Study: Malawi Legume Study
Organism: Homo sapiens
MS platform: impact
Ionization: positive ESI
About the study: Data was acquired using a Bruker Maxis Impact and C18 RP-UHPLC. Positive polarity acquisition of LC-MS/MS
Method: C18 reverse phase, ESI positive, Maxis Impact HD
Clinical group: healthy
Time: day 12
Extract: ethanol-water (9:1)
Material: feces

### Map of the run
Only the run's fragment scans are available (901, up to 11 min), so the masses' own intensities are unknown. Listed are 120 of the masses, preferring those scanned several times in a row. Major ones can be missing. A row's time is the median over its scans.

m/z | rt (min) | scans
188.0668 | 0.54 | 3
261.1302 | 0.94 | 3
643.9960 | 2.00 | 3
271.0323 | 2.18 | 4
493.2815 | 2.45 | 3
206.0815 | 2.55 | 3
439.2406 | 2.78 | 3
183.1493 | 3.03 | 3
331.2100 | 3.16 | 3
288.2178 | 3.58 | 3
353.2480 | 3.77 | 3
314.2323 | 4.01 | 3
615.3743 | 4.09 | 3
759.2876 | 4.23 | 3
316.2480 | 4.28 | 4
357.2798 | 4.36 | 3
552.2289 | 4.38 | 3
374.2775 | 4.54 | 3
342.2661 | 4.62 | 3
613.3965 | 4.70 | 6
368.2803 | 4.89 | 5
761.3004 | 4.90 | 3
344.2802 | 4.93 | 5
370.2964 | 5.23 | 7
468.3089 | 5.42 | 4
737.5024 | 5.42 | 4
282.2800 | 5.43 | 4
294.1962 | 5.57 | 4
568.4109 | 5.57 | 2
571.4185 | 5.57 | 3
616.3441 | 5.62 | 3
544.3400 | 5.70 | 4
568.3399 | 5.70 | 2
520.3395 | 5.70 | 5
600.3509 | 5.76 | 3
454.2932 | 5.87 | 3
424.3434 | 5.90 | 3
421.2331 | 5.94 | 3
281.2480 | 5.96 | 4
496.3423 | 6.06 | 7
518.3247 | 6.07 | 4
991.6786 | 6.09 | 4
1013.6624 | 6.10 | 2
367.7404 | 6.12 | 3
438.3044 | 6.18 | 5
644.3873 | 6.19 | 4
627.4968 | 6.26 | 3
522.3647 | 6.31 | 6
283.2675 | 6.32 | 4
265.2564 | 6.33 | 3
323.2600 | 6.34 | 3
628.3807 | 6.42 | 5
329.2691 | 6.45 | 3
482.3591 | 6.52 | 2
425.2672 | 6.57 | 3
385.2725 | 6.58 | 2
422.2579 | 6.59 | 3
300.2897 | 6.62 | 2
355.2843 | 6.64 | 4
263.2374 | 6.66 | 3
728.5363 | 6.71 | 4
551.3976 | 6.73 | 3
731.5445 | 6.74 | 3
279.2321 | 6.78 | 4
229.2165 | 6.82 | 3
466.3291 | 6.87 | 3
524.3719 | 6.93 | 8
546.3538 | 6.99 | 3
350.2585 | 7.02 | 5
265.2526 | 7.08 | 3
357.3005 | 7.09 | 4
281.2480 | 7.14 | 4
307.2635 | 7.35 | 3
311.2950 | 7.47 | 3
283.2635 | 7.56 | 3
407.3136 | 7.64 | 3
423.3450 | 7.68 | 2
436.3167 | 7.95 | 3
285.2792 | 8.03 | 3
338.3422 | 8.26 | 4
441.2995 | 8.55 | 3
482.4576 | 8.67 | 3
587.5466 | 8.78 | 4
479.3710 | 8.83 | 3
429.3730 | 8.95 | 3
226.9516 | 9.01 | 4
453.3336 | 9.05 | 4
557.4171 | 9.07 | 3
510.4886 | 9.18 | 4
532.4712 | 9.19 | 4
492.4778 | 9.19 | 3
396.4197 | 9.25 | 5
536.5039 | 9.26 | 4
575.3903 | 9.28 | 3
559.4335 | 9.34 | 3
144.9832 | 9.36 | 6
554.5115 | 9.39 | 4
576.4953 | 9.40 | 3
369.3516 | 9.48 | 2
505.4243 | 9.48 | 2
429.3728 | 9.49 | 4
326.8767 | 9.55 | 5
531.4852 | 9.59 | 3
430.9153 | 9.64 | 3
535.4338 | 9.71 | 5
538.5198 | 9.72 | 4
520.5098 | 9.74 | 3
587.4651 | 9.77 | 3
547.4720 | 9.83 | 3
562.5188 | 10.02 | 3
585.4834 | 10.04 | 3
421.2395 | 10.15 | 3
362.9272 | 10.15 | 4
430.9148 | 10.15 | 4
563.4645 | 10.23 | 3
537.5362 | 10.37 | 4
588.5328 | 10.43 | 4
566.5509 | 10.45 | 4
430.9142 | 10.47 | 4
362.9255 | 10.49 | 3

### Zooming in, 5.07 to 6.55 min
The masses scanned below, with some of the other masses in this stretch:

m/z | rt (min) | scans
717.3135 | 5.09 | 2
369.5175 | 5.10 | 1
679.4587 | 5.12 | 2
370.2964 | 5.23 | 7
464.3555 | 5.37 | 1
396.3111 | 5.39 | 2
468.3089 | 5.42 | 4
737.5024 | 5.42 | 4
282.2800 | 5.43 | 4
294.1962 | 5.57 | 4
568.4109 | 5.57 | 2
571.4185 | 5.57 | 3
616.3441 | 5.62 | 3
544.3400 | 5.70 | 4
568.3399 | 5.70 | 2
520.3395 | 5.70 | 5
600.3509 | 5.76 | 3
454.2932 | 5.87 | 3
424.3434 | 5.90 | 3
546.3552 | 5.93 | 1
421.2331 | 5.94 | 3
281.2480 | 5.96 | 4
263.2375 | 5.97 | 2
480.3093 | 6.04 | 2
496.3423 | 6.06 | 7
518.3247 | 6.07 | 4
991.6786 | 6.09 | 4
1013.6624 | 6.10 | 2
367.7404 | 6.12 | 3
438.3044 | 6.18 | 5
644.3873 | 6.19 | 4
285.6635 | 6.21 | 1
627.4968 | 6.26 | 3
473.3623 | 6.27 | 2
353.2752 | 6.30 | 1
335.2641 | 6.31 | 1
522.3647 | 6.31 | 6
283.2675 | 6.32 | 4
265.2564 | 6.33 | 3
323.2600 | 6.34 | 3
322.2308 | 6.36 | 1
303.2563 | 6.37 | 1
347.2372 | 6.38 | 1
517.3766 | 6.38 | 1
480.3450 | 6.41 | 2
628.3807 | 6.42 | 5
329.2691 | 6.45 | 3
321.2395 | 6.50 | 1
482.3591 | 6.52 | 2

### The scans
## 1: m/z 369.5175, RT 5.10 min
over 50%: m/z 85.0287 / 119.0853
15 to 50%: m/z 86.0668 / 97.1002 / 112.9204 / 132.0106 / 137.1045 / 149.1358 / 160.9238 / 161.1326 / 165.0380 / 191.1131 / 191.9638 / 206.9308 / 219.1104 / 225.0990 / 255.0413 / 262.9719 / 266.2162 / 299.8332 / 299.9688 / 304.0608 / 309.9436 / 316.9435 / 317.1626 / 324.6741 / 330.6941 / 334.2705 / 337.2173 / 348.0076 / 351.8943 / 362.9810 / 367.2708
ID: Fragments with one fitting formula: 161.1326 C12H17+, 119.0853 C9H11+, 97.1002 C7H13+, 85.0287 C4H5O2+.

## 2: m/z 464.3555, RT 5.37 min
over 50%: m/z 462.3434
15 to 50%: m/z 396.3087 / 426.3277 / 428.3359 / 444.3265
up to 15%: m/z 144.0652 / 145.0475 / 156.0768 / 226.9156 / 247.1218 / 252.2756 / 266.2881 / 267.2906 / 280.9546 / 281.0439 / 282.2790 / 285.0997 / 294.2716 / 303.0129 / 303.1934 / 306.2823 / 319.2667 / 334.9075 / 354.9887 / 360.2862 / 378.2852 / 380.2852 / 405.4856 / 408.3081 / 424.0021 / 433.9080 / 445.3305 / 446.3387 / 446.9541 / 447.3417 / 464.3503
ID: Fragments with one fitting formula: 144.0652 C6H10NO3+.

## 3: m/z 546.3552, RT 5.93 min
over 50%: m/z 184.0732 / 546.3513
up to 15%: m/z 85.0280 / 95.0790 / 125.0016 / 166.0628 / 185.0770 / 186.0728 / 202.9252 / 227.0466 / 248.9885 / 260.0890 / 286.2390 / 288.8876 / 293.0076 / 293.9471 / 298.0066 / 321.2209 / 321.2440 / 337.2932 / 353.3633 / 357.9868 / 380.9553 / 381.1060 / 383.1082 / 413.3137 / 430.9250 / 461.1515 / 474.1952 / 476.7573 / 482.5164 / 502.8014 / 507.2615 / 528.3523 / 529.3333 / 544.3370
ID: Ion C28H53NO7P+, likely [M+H]+ of C28H52NO7P; structure open. Estimated probability 0.85. Class: Glycerophospholipids.
Annotated peaks: 85.0280 C4H5O2+; 166.0628 C5H13NO3P+; 184.0732 C5H15NO4P+; 286.2390 C16H32NO3+; 321.2440 C20H33O3+; 546.3513 C28H53NO7P+ precursor

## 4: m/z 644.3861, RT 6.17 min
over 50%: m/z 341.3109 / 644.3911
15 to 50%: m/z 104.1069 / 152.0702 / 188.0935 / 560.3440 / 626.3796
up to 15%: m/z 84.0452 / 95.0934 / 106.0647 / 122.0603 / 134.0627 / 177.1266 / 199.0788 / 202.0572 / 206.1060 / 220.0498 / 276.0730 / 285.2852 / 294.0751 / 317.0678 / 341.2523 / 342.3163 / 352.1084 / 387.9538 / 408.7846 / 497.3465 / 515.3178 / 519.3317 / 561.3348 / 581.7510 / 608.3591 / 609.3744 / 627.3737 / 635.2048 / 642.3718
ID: Fragments with one fitting formula: 106.0647 C7H8N+, 104.1069 C5H14NO+, 84.0452 C4H6NO+.

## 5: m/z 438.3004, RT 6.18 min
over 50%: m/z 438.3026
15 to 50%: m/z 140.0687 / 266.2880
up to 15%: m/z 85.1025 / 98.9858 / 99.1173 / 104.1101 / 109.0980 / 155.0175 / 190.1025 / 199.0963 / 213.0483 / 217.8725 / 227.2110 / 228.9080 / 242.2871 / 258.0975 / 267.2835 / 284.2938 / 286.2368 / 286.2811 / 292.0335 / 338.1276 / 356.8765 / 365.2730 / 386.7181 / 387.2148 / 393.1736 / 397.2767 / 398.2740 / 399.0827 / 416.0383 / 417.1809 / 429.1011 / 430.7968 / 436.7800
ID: Fragments with one fitting formula: 99.1173 C7H15+.

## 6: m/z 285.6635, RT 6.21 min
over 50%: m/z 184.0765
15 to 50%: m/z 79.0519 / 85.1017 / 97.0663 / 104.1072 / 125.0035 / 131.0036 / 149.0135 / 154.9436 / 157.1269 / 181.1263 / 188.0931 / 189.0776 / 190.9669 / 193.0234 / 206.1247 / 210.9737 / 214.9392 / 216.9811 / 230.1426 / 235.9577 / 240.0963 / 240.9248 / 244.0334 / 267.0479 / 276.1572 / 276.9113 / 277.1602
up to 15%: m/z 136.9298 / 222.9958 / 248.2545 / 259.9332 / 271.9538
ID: Fragments with one fitting formula: 85.1017 C6H13+.

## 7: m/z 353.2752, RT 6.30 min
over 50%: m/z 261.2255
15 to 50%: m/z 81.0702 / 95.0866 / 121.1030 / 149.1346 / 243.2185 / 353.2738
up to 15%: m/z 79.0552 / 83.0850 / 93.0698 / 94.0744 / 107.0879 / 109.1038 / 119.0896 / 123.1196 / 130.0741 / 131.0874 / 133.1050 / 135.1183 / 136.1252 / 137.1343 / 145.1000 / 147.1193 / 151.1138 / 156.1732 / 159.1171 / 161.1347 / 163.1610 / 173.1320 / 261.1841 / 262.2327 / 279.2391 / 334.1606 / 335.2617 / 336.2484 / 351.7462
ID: Neutral losses: H2O to 335.2617. Fragments with one fitting formula: 95.0866 C7H11+, 93.0698 C7H9+, 81.0702 C6H9+, 79.0552 C6H7+.

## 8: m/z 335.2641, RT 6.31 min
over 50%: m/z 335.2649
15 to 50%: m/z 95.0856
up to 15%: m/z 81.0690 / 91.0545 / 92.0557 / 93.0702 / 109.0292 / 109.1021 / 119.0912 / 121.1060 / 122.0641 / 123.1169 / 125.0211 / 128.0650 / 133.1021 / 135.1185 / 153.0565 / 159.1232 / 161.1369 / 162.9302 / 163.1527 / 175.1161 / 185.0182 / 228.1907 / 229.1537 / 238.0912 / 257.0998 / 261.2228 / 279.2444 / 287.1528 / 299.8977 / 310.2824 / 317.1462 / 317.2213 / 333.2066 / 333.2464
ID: Fragments with one fitting formula: 133.1021 C10H13+, 123.1169 C9H15+, 109.1021 C8H13+, 109.0292 C6H5O2+, 95.0856 C7H11+, 93.0702 C7H9+, 91.0545 C7H7+.

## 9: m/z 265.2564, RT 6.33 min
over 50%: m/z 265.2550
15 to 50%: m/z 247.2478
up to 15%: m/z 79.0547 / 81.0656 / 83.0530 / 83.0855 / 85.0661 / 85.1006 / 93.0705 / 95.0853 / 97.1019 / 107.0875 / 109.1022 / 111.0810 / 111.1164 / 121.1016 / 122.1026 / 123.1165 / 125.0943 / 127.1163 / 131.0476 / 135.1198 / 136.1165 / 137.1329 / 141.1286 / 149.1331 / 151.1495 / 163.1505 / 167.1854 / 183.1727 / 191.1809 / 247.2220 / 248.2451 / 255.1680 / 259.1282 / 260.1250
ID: Unknown.

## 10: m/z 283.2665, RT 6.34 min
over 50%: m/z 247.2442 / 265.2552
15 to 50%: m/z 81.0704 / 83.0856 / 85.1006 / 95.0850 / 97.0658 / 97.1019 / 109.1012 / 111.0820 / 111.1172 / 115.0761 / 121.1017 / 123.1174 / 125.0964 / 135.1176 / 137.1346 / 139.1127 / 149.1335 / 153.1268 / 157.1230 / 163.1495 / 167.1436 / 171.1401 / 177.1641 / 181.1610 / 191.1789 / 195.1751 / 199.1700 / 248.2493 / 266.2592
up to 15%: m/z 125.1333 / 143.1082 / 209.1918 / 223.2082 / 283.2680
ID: Neutral losses: H2O to 265.2552, 2 H2O to 247.2442. Fragments with one fitting formula: 83.0856 C6H11+, 81.0704 C6H9+.

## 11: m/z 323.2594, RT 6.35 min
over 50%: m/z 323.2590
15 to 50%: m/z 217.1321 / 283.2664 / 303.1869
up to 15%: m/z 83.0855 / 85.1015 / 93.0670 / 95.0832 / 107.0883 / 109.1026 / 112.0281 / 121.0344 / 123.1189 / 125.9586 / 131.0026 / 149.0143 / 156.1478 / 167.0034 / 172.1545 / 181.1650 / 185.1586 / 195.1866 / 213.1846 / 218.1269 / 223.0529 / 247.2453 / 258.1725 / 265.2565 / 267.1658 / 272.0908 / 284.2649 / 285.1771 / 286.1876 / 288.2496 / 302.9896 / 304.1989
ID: Best ion formula, uncertain: C20H35O3+. A better scan would help confirm this.

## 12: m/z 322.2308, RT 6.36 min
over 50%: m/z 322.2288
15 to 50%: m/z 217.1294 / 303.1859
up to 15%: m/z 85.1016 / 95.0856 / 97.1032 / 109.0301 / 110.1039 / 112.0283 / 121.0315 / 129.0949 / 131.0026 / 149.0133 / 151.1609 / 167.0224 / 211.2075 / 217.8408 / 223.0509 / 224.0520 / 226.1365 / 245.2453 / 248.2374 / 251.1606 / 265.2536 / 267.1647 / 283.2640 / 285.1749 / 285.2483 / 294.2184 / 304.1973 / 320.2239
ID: Fragments with one fitting formula: 95.0856 C7H11+, 85.1016 C6H13+.

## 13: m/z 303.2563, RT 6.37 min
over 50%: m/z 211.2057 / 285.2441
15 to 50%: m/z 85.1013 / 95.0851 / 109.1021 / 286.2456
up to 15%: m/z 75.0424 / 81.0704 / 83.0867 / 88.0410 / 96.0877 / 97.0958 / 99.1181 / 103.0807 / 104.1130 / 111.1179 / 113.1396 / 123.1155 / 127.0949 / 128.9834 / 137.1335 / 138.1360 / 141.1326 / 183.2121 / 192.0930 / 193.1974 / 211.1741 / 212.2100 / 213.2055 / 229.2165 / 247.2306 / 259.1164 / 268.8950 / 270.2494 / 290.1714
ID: Neutral losses: H2O to 285.2441. Fragments with one fitting formula: 95.0851 C7H11+, 85.1013 C6H13+, 81.0704 C6H9+.

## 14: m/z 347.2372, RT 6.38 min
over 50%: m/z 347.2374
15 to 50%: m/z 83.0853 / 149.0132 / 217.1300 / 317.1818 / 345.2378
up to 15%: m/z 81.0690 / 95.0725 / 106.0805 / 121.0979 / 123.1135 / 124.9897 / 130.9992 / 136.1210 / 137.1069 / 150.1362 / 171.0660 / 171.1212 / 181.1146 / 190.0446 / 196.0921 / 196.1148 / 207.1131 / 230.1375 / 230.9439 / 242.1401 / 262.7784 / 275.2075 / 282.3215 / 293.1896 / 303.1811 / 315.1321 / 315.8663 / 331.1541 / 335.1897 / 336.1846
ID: Fragments with one fitting formula: 137.1069 C8H13N2+, 83.0853 C6H11+.

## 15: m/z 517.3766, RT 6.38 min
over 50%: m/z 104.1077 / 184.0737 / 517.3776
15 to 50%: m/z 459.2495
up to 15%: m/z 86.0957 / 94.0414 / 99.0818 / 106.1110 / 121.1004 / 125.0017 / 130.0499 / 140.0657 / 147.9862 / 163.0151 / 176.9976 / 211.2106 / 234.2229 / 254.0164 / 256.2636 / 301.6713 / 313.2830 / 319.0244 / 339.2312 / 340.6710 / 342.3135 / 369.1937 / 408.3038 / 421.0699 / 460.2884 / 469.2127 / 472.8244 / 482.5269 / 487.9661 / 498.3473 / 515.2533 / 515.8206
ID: A weak lead: SM 22:1;O2, C27H55N2O6P, [M+H-H2O]+. Estimated probability 0.54.
Annotated peaks: 86.0957 C5H12N+; 104.1077 C5H14NO+; 163.0151 C5H8O4P+; 184.0737 C5H15NO4P+; 313.2830 C18H37N2O2+; 517.3776 C27H54N2O5P+ precursor

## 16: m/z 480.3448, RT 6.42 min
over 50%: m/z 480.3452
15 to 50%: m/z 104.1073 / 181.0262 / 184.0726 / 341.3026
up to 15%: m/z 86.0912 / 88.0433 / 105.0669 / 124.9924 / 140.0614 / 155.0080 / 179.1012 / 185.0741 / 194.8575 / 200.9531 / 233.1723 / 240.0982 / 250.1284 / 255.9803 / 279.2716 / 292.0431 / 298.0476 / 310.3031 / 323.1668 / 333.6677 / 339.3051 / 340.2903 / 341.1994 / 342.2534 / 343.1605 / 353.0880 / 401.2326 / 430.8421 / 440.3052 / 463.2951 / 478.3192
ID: A weak lead: LPC O-16:1, C24H50NO6P, [M+H]+.

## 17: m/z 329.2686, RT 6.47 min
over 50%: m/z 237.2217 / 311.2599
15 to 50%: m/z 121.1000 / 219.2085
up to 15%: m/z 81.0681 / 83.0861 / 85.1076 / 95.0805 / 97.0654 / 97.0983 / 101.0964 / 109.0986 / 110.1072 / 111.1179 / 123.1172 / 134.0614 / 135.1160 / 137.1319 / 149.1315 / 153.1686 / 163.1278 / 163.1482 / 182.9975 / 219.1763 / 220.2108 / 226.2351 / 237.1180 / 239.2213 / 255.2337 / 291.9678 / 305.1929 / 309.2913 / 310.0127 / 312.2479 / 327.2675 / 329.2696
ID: Likely the lipid MG 16:1 (C19H36O4, [M+H]+). Estimated probability 0.75.
Annotated peaks: 83.0861 C6H11+; 97.0654 C6H9O+; 101.0964 C6H13O+; 121.1000 C9H13+; 123.1172 C9H15+; 135.1160 C10H15+; 137.1319 C10H17+ (C9H20O4 lost); 149.1315 C11H17+; 163.1482 C12H19+; 219.2085 C16H27+; 237.2217 C16H29O+ (C3H8O3 lost)

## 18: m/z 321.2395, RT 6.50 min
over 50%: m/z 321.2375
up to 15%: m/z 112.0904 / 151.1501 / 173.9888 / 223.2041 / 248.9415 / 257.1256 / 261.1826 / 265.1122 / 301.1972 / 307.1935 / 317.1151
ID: Best ion formula, uncertain: C18H34NaO3+. A better scan would help confirm this.

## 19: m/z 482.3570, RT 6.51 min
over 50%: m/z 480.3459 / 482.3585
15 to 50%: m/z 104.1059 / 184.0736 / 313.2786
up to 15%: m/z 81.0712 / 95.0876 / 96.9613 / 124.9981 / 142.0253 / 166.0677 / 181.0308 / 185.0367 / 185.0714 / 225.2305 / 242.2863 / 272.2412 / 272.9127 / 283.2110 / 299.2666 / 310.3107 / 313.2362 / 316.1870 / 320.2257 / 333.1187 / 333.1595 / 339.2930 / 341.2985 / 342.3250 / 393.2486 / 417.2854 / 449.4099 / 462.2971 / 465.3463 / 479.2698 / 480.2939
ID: Composition C24H53NO6P+; not identified further. A better scan would help confirm this.

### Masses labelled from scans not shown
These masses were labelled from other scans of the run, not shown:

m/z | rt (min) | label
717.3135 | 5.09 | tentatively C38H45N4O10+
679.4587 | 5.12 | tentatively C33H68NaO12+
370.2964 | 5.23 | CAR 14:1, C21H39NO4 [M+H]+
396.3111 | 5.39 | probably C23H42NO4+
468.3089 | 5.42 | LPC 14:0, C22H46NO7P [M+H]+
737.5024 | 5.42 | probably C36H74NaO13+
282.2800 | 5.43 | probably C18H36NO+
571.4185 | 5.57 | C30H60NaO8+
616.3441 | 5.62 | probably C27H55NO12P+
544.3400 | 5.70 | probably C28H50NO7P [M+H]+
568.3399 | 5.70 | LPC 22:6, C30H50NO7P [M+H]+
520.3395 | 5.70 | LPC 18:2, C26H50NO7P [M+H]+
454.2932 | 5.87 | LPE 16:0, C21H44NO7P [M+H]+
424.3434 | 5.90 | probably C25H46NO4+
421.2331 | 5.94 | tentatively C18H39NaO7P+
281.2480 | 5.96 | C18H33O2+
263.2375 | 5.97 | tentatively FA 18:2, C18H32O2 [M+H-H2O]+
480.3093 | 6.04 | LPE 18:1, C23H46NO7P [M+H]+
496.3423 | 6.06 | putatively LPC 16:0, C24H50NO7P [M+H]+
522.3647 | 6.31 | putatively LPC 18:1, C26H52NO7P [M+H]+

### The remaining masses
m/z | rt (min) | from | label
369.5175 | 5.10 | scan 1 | unassigned
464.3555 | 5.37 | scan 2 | unassigned
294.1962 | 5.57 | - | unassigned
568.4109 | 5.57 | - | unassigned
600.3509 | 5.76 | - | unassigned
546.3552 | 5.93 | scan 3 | probably C28H52NO7P [M+H]+
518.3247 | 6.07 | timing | probably [M+Na]+ of the molecule that gives 496.3423 (putatively LPC 16:0)
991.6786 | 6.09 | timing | probably [2M+H]+ of the molecule that gives 496.3423 (putatively LPC 16:0)
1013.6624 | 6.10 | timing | probably [2M+Na]+ of the molecule that gives 496.3423 (putatively LPC 16:0)
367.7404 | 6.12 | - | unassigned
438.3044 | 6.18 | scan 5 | unassigned
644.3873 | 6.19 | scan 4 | unassigned
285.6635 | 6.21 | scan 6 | unassigned
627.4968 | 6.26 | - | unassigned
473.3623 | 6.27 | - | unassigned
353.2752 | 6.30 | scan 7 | unassigned
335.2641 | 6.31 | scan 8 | unassigned
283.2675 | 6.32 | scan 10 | unassigned
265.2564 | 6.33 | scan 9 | unassigned
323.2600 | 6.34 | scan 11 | tentatively C20H35O3+
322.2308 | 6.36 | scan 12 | unassigned
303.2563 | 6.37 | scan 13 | unassigned
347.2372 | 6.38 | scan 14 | unassigned
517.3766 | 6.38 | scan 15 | tentatively SM 22:1;O2, C27H55N2O6P [M+H-H2O]+
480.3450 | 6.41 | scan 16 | tentatively LPC O-16:1, C24H50NO6P [M+H]+
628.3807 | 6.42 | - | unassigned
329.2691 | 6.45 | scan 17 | likely MG 16:1, C19H36O4 [M+H]+
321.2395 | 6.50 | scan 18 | tentatively C18H34NaO3+
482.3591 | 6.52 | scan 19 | probably C24H53NO6P+

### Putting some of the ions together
- At 6.06 min, 4 masses probably come from one molecule, putatively LPC 16:0 (C24H50NO7P): 496.3423 [M+H]+, 518.3247 [M+Na]+, 991.6786 [2M+H]+ and 1013.6624 [2M+Na]+.